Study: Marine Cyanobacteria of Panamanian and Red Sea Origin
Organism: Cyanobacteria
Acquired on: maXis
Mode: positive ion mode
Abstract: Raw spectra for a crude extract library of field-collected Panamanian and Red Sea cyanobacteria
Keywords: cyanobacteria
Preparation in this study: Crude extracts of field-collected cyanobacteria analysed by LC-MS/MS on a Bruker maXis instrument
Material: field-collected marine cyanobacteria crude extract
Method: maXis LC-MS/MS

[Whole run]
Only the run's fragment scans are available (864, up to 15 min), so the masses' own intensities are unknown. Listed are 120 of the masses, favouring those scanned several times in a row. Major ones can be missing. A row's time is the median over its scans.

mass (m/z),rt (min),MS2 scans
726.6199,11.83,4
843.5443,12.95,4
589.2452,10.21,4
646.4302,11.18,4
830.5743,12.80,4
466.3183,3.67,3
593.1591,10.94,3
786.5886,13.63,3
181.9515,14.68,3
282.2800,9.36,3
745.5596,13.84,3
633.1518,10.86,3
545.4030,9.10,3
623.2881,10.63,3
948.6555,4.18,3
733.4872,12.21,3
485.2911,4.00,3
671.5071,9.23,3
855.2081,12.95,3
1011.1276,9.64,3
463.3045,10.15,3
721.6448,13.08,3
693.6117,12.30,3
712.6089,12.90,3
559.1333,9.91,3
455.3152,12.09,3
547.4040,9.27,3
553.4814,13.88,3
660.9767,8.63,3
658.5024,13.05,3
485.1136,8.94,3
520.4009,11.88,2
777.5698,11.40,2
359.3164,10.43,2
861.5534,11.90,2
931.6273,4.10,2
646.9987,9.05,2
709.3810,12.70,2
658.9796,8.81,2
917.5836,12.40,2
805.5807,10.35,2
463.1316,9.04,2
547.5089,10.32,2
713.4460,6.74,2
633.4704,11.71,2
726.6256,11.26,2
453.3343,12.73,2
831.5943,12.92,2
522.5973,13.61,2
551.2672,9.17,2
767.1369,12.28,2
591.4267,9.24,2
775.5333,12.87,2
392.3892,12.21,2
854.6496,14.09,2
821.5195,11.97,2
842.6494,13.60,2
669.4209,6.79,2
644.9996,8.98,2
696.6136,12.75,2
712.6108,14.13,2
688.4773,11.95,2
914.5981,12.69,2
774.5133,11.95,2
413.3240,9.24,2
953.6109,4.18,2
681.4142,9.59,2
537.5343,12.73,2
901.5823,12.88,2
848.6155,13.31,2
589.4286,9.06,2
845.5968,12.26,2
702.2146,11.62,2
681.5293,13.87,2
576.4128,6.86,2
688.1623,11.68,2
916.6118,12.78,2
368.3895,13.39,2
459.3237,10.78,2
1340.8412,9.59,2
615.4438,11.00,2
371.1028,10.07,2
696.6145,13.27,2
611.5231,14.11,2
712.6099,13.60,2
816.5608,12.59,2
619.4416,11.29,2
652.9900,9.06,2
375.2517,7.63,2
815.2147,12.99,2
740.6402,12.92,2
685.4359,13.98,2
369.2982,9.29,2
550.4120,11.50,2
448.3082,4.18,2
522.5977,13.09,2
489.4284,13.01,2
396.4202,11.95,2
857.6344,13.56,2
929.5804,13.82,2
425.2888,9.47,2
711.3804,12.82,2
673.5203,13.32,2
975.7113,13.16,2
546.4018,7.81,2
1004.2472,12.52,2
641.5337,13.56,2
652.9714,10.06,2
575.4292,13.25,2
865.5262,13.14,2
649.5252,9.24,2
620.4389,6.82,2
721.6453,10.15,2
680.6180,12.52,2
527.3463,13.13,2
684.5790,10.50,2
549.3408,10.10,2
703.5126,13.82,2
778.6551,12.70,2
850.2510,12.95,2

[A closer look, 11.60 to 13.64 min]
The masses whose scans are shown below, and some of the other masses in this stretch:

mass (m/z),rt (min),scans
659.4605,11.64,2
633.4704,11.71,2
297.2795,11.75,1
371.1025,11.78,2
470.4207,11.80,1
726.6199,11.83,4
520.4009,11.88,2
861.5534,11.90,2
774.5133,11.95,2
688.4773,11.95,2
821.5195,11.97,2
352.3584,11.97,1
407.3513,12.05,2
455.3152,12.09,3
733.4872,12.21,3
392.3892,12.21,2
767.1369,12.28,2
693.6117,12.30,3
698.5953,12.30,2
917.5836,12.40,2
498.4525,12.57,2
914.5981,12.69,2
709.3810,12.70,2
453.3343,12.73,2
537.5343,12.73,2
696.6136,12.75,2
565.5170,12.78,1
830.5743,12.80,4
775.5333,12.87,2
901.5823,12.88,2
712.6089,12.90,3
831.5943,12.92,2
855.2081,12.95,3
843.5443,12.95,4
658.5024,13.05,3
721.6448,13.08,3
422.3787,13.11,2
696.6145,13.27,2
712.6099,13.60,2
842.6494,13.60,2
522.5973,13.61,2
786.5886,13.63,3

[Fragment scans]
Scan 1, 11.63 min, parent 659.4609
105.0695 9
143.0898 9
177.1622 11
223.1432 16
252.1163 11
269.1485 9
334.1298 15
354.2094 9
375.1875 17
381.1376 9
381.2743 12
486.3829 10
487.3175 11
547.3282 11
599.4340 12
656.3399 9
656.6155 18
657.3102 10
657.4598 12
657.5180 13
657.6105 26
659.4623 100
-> Tentative composition C36H64N2NaO7+. This spectrum alone may not be enough to confirm it.
Annotated peaks: 105.0695 C8H9+; 375.1875 C18H28N2NaO5+; 487.3175 C26H44N2NaO5+; 659.4623 C36H64N2NaO7+ (precursor)

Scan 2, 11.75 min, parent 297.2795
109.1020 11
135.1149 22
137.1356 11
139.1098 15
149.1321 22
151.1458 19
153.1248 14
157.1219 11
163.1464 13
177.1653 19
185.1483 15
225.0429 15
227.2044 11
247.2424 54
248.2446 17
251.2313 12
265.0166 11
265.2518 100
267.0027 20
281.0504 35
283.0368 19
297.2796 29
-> The ion is C19H37O2+.

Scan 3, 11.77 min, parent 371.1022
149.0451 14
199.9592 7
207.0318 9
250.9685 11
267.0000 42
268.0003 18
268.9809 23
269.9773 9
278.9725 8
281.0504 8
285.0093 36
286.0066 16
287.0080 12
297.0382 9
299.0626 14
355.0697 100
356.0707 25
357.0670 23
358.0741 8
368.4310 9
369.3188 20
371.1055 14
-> Reads as siloxane background ion.

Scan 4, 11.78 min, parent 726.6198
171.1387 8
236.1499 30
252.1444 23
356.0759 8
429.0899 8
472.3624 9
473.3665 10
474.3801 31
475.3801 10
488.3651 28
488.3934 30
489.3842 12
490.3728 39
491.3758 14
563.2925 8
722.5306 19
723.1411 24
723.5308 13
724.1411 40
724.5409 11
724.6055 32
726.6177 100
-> Tentative composition C43H84NO7+. A better scan would help confirm this.

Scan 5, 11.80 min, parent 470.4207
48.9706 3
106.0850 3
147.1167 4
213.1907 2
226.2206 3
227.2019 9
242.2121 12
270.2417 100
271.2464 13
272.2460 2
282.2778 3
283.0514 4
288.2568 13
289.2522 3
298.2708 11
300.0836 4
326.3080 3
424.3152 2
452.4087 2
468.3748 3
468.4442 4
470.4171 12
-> Likely formula C28H55NO4 ([M+H]+, ion C28H56NO4+). Likely class: Fatty Acyls.
Annotated peaks: 147.1167 C11H15+; 227.2019 C14H27O2+; 242.2121 C14H28NO2+; 270.2417 C16H32NO2+; 288.2568 C16H34NO3+; 298.2708 C18H36NO2+; 470.4171 C28H56NO4+ (precursor)
Candidates for C28H55NO4 [M+H]+, with the chance of each: 2-[dodecanoyl(2-hydroxyethyl)amino]ethyl dodecanoate, CCCCCCCCCCCC(=O)OCCN(CCO)C(=O)CCCCCCCCCCC (43%); 2-(2-dodecanoyloxyethylamino)ethyl dodecanoate, CCCCCCCCCCCC(=O)OCCNCCOC(=O)CCCCCCCCCCC (8%); none of these (49%)

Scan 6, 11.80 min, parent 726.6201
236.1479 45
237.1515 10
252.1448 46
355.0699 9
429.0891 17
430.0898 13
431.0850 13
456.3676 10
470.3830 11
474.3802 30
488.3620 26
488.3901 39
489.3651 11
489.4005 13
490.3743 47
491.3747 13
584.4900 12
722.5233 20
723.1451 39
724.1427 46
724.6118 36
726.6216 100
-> Likely formula C43H83NO7 ([M+H]+, ion C43H84NO7+). A better scan would help confirm this.
Annotated peaks: 236.1479 C10H22NO5+; 252.1448 C10H22NO6+; 456.3676 C26H50NO5+; 470.3830 C27H52NO5+; 474.3802 C26H52NO6+; 488.3620 C26H50NO7+; 488.3901 C27H54NO6+; 490.3743 C26H52NO7+; 584.4900 C34H66NO6+; 726.6216 C43H84NO7+ (precursor)

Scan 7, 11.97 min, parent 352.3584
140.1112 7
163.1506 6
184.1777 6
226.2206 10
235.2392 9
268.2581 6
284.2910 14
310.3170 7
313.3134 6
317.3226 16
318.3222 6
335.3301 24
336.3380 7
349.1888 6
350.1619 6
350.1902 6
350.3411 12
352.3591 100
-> Tentative composition C23H46NO+.

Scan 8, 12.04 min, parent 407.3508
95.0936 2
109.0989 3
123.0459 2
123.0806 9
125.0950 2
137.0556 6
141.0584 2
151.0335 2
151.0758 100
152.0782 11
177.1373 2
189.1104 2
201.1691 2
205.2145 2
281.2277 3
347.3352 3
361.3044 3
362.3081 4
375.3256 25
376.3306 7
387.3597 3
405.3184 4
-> Tentative composition C26H47O3+.
Annotated peaks: 123.0806 C8H11O+; 151.0758 C9H11O2+; 375.3256 C25H43O2+

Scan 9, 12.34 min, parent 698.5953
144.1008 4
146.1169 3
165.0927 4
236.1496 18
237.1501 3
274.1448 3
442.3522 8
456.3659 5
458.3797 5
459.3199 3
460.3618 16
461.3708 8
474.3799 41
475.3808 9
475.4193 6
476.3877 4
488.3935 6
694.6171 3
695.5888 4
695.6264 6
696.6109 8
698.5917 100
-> Likely formula C41H79NO7 ([M+H]+, ion C41H80NO7+). Likely class: Glycerolipids.
Annotated peaks: 144.1008 C7H14NO2+; 146.1169 C7H16NO2+; 165.0927 C10H13O2+; 236.1496 C10H22NO5+; 274.1448 C16H20NO3+; 442.3522 C25H48NO5+; 456.3659 C26H50NO5+; 458.3797 C26H52NO5+; 460.3618 C25H50NO6+; 474.3799 C26H52NO6+; 488.3935 C27H54NO6+; 698.5917 C41H80NO7+ (precursor)

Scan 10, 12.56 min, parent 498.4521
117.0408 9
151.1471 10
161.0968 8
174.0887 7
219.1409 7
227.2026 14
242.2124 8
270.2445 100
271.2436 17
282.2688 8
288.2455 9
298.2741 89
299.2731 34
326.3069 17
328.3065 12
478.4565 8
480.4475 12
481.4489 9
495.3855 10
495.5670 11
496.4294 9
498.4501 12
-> The ion is C30H60NO4+. Likely class: Fatty Acyls.
Annotated peaks: 151.1471 C11H19+; 161.0968 C11H13O+; 227.2026 C14H27O2+; 242.2124 C14H28NO2+; 270.2445 C16H32NO2+; 271.2436 C20H31+; 298.2741 C18H36NO2+; 326.3069 C20H40NO2+; 498.4501 C30H60NO4+ (precursor)

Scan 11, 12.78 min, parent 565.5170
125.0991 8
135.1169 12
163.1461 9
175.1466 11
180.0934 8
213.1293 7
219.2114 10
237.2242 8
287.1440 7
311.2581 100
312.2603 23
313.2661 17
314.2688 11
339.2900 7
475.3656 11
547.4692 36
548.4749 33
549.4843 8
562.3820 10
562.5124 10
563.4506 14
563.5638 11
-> Tentative composition C36H69O4+.

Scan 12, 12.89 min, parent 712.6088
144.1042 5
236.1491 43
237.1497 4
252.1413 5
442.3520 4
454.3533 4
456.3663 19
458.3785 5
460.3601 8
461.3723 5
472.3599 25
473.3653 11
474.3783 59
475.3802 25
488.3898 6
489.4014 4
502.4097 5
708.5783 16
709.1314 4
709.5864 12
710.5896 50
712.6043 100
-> Likely formula C42H81NO7 ([M+H]+, ion C42H82NO7+). Likely class: Glycerolipids.
Annotated peaks: 236.1491 C10H22NO5+; 442.3520 C25H48NO5+; 454.3533 C26H48NO5+; 456.3663 C26H50NO5+; 460.3601 C25H50NO6+; 472.3599 C26H50NO6+; 474.3783 C26H52NO6+; 488.3898 C27H54NO6+; 502.4097 C28H56NO6+; 712.6043 C42H82NO7+ (precursor)

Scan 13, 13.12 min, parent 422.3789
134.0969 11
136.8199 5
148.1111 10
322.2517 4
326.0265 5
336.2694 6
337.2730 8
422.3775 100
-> The ion is C30H48N+. Likely class: Benzene and substituted derivatives.
Annotated peaks: 134.0969 C9H12N+; 148.1111 C10H14N+; 322.2517 C23H32N+; 336.2694 C24H34N+; 422.3775 C30H48N+ (precursor)

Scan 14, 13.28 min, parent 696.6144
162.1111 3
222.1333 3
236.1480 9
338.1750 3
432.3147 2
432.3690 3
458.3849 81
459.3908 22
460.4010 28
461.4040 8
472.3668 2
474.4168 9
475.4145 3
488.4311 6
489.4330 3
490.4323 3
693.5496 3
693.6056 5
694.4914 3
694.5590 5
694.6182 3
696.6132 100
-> Tentative composition C42H82NO6+. A better scan would help confirm this.
Annotated peaks: 236.1480 C10H22NO5+; 458.3849 C26H52NO5+; 460.4010 C26H54NO5+; 474.4168 C27H56NO5+; 488.4311 C28H58NO5+; 696.6132 C42H82NO6+ (precursor)

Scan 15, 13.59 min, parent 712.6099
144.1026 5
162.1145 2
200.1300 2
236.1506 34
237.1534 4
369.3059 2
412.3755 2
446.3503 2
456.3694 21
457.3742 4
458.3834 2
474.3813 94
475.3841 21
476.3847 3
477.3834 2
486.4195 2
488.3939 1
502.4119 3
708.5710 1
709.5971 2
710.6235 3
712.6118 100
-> Likely formula C42H81NO7 ([M+H]+, ion C42H82NO7+). Likely class: Glycerolipids.
Annotated peaks: 144.1026 C7H14NO2+; 236.1506 C10H22NO5+; 456.3694 C26H50NO5+; 474.3813 C26H52NO6+; 712.6118 C42H82NO7+ (precursor)

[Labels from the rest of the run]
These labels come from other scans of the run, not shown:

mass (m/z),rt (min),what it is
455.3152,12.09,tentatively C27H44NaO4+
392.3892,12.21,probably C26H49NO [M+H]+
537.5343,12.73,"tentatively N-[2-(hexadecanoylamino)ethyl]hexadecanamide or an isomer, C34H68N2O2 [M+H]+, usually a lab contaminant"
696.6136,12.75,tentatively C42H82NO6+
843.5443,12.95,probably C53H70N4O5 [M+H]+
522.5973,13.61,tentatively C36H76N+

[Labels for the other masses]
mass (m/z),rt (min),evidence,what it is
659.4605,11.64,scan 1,tentatively C36H64N2NaO7+
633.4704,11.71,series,"likely a PEG-type polymer or detergent, one of a series with steps of C2H4O"
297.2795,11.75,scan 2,probably C19H37O2+
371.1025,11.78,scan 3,probably a siloxane background ion
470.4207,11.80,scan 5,probably C28H55NO4 [M+H]+
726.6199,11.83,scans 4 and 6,probably C43H83NO7 [M+H]+
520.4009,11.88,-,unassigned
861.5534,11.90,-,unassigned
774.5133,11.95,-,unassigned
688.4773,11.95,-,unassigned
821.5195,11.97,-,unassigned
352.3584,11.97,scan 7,tentatively C23H46NO+
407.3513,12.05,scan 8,tentatively C26H47O3+
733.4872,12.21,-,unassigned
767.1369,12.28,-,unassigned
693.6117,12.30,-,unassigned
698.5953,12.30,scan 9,probably C41H79NO7 [M+H]+
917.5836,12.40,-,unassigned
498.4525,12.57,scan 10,C30H60NO4+
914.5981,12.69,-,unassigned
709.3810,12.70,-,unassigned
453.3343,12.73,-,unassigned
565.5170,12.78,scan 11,tentatively C36H69O4+
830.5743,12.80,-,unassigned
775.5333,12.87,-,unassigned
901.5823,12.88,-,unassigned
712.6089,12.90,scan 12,probably C42H81NO7 [M+H]+
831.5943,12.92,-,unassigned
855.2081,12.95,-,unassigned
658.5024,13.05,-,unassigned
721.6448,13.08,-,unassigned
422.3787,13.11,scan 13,C30H48N+
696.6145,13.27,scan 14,tentatively C42H82NO6+
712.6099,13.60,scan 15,probably C42H81NO7 [M+H]+
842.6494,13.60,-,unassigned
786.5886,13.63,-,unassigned